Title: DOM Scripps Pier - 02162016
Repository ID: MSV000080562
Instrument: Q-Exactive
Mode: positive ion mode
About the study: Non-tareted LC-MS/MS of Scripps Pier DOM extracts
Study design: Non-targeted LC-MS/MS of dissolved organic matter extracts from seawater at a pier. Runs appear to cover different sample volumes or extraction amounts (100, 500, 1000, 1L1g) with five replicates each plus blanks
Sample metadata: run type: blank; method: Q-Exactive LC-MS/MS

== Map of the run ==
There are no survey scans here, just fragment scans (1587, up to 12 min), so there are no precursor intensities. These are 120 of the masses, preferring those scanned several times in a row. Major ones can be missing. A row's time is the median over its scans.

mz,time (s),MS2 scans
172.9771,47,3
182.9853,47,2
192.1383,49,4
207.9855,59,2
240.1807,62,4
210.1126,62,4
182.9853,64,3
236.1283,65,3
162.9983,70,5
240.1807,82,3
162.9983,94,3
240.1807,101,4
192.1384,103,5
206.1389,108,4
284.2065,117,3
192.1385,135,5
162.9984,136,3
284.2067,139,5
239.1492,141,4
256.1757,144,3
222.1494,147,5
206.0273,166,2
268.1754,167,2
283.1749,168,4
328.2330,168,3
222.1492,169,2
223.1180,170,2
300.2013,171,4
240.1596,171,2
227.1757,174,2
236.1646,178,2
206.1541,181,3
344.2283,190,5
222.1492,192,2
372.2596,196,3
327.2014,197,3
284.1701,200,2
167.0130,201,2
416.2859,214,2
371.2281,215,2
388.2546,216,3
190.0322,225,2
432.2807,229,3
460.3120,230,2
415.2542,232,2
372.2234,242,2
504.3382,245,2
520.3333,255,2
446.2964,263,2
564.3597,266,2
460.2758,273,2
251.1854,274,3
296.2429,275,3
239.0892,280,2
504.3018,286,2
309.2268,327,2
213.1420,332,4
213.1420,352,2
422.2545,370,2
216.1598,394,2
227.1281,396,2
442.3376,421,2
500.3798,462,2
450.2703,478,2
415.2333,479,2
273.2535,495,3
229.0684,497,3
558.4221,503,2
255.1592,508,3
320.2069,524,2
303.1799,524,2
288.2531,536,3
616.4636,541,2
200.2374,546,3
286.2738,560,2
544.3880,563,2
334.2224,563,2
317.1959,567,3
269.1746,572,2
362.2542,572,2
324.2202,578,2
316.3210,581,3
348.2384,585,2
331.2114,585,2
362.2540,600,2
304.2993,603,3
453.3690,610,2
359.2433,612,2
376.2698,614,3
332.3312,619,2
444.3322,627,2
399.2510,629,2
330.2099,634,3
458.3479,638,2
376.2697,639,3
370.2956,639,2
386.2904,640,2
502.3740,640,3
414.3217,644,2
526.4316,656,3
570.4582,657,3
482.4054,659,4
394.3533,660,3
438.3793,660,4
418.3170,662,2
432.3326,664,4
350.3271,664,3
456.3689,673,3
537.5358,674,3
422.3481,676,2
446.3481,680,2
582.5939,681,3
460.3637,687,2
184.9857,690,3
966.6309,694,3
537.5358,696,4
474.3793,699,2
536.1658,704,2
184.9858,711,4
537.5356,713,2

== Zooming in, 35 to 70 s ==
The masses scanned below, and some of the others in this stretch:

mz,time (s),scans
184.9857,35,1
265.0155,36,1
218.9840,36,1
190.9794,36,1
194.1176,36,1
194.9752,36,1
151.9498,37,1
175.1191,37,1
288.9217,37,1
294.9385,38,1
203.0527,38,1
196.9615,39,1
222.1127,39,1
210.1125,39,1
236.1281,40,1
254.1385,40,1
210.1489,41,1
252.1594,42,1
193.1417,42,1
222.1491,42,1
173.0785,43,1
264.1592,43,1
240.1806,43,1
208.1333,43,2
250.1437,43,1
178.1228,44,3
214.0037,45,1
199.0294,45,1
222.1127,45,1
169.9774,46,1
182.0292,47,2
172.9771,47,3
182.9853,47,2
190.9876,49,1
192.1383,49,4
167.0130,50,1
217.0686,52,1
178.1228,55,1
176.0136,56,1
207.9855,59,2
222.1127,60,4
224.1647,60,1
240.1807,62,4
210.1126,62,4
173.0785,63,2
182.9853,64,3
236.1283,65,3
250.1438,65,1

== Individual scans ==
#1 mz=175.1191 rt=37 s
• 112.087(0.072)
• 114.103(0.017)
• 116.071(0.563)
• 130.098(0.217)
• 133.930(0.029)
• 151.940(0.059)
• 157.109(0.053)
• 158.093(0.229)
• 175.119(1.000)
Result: [M+H]+ of C6H14N4O2, probably Arginine, NC(N)=NCCCC(N)C(=O)O.
Peak formulas, by exact mass:
m/z 175.119 precursor
m/z 158.093 C6H12N3O2+ loss of NH3
m/z 157.109 C6H13N4O+ loss of H2O
m/z 130.098 C5H12N3O+ loss of CH3NO
m/z 116.071 C5H10NO2+ (piece *CCCC(N)C(=O)O)
m/z 112.087 C5H10N3+ loss of CH5NO2
Candidates for C6H14N4O2 [M+H]+, with the chance of each:
Arginine, NC(N)=NCCCC(N)C(=O)O, p=0.87
something else, p=0.13

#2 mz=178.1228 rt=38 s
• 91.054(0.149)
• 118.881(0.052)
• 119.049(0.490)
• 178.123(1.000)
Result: Composition C11H16NO+; not identified further.
Peak formulas, by exact mass:
m/z 178.123 precursor
m/z 119.049 C8H7O+ loss of C3H9N
m/z 91.054 C7H7+ loss of C4H9NO
Candidates for C11H16NO [M]+, with the chance of each:
[(E)-2-(4-hydroxyphenyl)ethenyl]-trimethylazanium, C[N+](C)(C)C=Cc1ccc(O)cc1, p=0.12
trimethyl(phenacyl)azanium, C[N+](C)(C)CC(=O)c1ccccc1, p=0.10
trimethyl-(4-methylbenzoyl)azanium, Cc1ccc(C(=O)[N+](C)(C)C)cc1, p=0.06
(2-formylphenyl)methyl-trimethylazanium, C[N+](C)(C)Cc1ccccc1C=O, p=0.05
something else, p=0.67

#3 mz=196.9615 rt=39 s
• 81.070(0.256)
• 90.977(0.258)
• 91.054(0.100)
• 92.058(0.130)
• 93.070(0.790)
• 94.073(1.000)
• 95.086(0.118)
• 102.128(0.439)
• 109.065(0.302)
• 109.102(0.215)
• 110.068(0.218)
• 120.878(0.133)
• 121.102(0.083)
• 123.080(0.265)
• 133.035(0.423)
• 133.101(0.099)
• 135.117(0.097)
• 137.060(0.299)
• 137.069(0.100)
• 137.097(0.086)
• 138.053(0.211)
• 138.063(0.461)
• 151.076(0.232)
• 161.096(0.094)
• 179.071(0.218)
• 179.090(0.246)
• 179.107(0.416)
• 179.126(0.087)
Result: Unassigned.

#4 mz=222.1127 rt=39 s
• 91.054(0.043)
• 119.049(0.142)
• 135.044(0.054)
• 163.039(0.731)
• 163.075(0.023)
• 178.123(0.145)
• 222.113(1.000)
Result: Composition C12H16NO3+; not identified further.
Peak formulas, by exact mass:
m/z 222.113 precursor
m/z 178.123 C11H16NO+ loss of CO2
m/z 163.039 C9H7O3+ loss of C3H9N
m/z 135.044 C8H7O2+ loss of C4H9NO
m/z 119.049 C8H7O+ loss of C4H9NO2
m/z 91.054 C7H7+ loss of C5H9NO3

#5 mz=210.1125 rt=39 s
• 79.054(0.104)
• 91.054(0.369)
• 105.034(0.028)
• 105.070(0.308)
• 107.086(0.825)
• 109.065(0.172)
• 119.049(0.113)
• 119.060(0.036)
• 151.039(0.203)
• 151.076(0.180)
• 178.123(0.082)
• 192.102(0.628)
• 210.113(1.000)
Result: Composition C11H16NO3+; not identified further.
Peak formulas, by exact mass:
m/z 210.113 precursor
m/z 192.102 C11H14NO2+ loss of H2O
m/z 151.076 C9H11O2+ loss of C2H5NO
m/z 151.039 C8H7O3+ loss of C3H9N
m/z 119.049 C8H7O+ loss of C3H9NO2
m/z 109.065 C7H9O+ loss of C4H7NO2
m/z 107.086 C8H11+ loss of C3H5NO3
m/z 105.070 C8H9+ loss of C3H7NO3
m/z 91.054 C7H7+ loss of C4H9NO3
m/z 79.054 C6H7+ loss of C5H9NO3

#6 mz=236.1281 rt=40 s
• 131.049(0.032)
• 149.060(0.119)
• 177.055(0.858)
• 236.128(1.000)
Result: Composition C13H18NO3+; not identified further.
Peak formulas, by exact mass:
m/z 236.128 precursor
m/z 177.055 C10H9O3+ loss of C3H9N
m/z 149.060 C9H9O2+ loss of C4H9NO

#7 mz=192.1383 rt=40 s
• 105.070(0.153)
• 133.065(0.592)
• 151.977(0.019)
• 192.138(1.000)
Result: Composition C12H18NO+; not identified further.
Peak formulas, by exact mass:
m/z 192.138 precursor
m/z 133.065 C9H9O+ loss of C3H9N
m/z 105.070 C8H9+ loss of C4H9NO
Candidates for C12H18NO [M]+, with the chance of each:
(4-acetylphenyl)methyl-trimethylazanium, CC(=O)c1ccc(C[N+](C)(C)C)cc1, p=0.46
trimethyl-(2-oxo-3-phenylpropyl)azanium, C[N+](C)(C)CC(=O)Cc1ccccc1, p=0.06
trimethyl-(2-oxo-1-phenylpropyl)azanium, CC(=O)C(c1ccccc1)[N+](C)(C)C, p=0.05
something else, p=0.43

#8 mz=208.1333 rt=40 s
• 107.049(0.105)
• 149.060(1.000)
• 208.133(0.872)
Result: Composition C12H18NO2+; not identified further.
Peak formulas, by exact mass:
m/z 208.133 precursor
m/z 149.060 C9H9O2+ loss of C3H9N
m/z 107.049 C7H7O+ loss of C5H11NO

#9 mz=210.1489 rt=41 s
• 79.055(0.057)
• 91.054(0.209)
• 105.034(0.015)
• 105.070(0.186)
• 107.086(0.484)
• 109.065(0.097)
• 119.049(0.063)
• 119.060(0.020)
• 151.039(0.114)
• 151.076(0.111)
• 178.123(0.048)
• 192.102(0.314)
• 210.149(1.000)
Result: Composition C12H20NO2+; not identified further.
Peak formulas, by exact mass:
m/z 210.149 precursor
m/z 178.123 C11H16NO+ loss of CH4O
m/z 151.076 C9H11O2+ loss of C3H9N
m/z 109.065 C7H9O+ loss of C5H11NO
m/z 107.086 C8H11+ loss of C4H9NO2
m/z 105.070 C8H9+ loss of C4H11NO2
m/z 91.054 C7H7+ loss of C5H13NO2
m/z 79.055 C6H7+ loss of C6H13NO2

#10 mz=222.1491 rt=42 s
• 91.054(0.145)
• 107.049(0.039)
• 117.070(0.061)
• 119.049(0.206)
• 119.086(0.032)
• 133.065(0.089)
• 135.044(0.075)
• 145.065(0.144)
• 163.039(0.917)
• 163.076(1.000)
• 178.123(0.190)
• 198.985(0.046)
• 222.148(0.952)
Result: Composition C13H20NO2+; not identified further.
Peak formulas, by exact mass:
m/z 222.148 precursor
m/z 178.123 C11H16NO+ loss of C2H4O
m/z 163.076 C10H11O2+ loss of C3H9N
m/z 145.065 C10H9O+
m/z 135.044 C8H7O2+ loss of C5H13N
m/z 133.065 C9H9O+ loss of C4H11NO
m/z 119.049 C8H7O+ loss of C5H13NO
m/z 117.070 C9H9+ loss of C4H11NO2
m/z 91.054 C7H7+ loss of C6H13NO2

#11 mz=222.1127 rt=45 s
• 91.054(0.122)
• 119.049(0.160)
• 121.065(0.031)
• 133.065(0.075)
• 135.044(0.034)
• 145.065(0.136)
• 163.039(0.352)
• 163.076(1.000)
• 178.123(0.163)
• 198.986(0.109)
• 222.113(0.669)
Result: Composition C12H16NO3+; not identified further.
Peak formulas, by exact mass:
m/z 222.113 precursor
m/z 178.123 C11H16NO+ loss of CO2
m/z 163.076 C10H11O2+ loss of C2H5NO
m/z 163.039 C9H7O3+ loss of C3H9N
m/z 145.065 C10H9O+ loss of C2H7NO2
m/z 133.065 C9H9O+ loss of C3H7NO2
m/z 119.049 C8H7O+ loss of C4H9NO2
m/z 91.054 C7H7+ loss of C5H9NO3

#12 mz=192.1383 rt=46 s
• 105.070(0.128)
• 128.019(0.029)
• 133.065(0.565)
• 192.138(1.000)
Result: Composition C12H18NO+; not identified further.
Peak formulas, by exact mass:
m/z 192.138 precursor
m/z 133.065 C9H9O+ loss of C3H9N
m/z 105.070 C8H9+ loss of C4H9NO
Candidates for C12H18NO [M]+, with the chance of each:
trimethyl-[2-(4-methylphenyl)-2-oxoethyl]azanium, Cc1ccc(C(=O)C[N+](C)(C)C)cc1, p=0.25
something else, p=0.75

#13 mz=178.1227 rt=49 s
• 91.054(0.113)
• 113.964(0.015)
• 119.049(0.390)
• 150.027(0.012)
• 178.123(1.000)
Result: Composition C11H16NO+; not identified further.
Peak formulas, by exact mass:
m/z 178.123 precursor
m/z 119.049 C8H7O+ loss of C3H9N
m/z 91.054 C7H7+ loss of C4H9NO
Candidates for C11H16NO [M]+, with the chance of each:
trimethyl(phenacyl)azanium, C[N+](C)(C)CC(=O)c1ccccc1, p=0.21
something else, p=0.79

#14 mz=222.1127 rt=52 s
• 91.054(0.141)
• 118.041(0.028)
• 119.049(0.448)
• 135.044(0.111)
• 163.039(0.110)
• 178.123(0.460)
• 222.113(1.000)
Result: Composition C12H16NO3+; not identified further.
Peak formulas, by exact mass:
m/z 222.113 precursor
m/z 178.123 C11H16NO+ loss of CO2
m/z 163.039 C9H7O3+ loss of C3H9N
m/z 135.044 C8H7O2+ loss of C4H9NO
m/z 119.049 C8H7O+ loss of C4H9NO2
m/z 91.054 C7H7+ loss of C5H9NO3

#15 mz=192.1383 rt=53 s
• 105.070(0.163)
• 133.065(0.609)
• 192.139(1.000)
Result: Composition C12H18NO+; not identified further.
Peak formulas, by exact mass:
m/z 192.139 precursor
m/z 133.065 C9H9O+ loss of C3H9N
m/z 105.070 C8H9+ loss of C4H9NO
Candidates for C12H18NO [M]+, with the chance of each:
(4-acetylphenyl)methyl-trimethylazanium, CC(=O)c1ccc(C[N+](C)(C)C)cc1, p=0.46
trimethyl-(2-oxo-3-phenylpropyl)azanium, C[N+](C)(C)CC(=O)Cc1ccccc1, p=0.06
trimethyl-(2-oxo-1-phenylpropyl)azanium, CC(=O)C(c1ccccc1)[N+](C)(C)C, p=0.05
something else, p=0.43

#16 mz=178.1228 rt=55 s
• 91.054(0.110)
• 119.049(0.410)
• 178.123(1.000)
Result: Composition C11H16NO+; not identified further.
Peak formulas, by exact mass:
m/z 178.123 precursor
m/z 119.049 C8H7O+ loss of C3H9N
m/z 91.054 C7H7+ loss of C4H9NO

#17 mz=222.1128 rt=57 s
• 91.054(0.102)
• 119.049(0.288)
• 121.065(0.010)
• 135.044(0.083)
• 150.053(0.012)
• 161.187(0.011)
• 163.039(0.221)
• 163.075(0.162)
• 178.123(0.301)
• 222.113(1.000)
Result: Composition C12H16NO3+; not identified further.
Peak formulas, by exact mass:
m/z 222.113 precursor
m/z 178.123 C11H16NO+ loss of CO2
m/z 163.075 C10H11O2+ loss of C2H5NO
m/z 163.039 C9H7O3+ loss of C3H9N
m/z 135.044 C8H7O2+ loss of C4H9NO
m/z 119.049 C8H7O+ loss of C4H9NO2
m/z 91.054 C7H7+ loss of C5H9NO3

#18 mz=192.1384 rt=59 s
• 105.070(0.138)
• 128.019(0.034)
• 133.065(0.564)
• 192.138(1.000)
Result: Composition C12H18NO+; not identified further.
Peak formulas, by exact mass:
m/z 192.138 precursor
m/z 133.065 C9H9O+ loss of C3H9N
m/z 105.070 C8H9+ loss of C4H9NO

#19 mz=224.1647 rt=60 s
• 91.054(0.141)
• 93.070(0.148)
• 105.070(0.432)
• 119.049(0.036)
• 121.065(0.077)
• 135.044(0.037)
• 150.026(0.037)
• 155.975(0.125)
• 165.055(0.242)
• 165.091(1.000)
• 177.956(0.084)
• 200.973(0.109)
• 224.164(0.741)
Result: Composition C13H22NO2+; not identified further.
Peak formulas, by exact mass:
m/z 224.164 precursor
m/z 165.091 C10H13O2+ loss of C3H9N
m/z 121.065 C8H9O+ loss of C5H13NO
m/z 105.070 C8H9+ loss of C5H13NO2
m/z 93.070 C7H9+ loss of C6H13NO2
m/z 91.054 C7H7+ loss of C6H15NO2

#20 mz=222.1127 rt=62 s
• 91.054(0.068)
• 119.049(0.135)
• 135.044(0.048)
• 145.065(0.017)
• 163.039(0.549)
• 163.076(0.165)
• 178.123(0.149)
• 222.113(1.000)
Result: Composition C12H16NO3+; not identified further.
Peak formulas, by exact mass:
m/z 222.113 precursor
m/z 178.123 C11H16NO+ loss of CO2
m/z 163.076 C10H11O2+ loss of C2H5NO
m/z 163.039 C9H7O3+ loss of C3H9N
m/z 135.044 C8H7O2+ loss of C4H9NO
m/z 119.049 C8H7O+ loss of C4H9NO2
m/z 91.054 C7H7+ loss of C5H9NO3

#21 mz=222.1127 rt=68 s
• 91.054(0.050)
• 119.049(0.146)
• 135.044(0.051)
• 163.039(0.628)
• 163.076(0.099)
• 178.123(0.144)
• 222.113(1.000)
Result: Composition C12H16NO3+; not identified further.
Peak formulas, by exact mass:
m/z 222.113 precursor
m/z 178.123 C11H16NO+ loss of CO2
m/z 163.076 C10H11O2+ loss of C2H5NO
m/z 163.039 C9H7O3+ loss of C3H9N
m/z 135.044 C8H7O2+ loss of C4H9NO
m/z 119.049 C8H7O+ loss of C4H9NO2
m/z 91.054 C7H7+ loss of C5H9NO3

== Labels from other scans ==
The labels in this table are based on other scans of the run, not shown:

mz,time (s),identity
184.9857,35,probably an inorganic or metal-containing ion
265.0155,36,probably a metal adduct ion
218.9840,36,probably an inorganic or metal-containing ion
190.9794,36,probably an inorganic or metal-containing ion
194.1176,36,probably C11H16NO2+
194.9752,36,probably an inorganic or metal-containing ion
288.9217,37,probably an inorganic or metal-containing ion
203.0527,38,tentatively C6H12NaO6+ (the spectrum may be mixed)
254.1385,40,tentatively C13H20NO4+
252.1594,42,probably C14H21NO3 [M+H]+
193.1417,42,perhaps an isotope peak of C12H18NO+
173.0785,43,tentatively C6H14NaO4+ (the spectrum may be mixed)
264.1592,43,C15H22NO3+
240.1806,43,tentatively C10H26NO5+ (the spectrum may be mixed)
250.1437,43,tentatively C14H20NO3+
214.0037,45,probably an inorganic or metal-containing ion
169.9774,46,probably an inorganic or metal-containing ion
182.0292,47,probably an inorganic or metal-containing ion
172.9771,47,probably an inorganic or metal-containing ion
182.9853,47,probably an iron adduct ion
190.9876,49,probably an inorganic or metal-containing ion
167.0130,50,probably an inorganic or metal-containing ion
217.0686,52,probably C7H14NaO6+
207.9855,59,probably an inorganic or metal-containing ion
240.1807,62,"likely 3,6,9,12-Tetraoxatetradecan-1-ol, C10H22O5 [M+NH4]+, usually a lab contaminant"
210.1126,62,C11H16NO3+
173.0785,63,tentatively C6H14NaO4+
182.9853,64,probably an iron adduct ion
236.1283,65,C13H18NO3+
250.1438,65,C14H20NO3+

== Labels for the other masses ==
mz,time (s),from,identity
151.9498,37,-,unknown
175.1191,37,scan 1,"likely Arginine, C6H14N4O2 [M+H]+"
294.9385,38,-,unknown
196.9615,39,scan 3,unknown
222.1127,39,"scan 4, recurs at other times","C12H16NO3+ (perhaps background, or a peak's tail)"
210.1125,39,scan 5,C11H16NO3+
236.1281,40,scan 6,C13H18NO3+
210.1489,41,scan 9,C12H20NO2+
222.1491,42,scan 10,C13H20NO2+
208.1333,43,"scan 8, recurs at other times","C12H18NO2+ (perhaps background, or a peak's tail)"
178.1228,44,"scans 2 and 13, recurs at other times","C11H16NO+ (perhaps background, or a peak's tail)"
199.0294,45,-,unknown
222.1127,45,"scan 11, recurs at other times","C12H16NO3+ (perhaps background, or a peak's tail)"
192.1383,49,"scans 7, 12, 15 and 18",C12H18NO+
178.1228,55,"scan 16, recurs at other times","C11H16NO+ (perhaps background, or a peak's tail)"
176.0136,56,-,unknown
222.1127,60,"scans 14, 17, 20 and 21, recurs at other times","C12H16NO3+ (perhaps background, or a peak's tail)"
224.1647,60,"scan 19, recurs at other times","C13H22NO2+ (perhaps background, or a peak's tail)"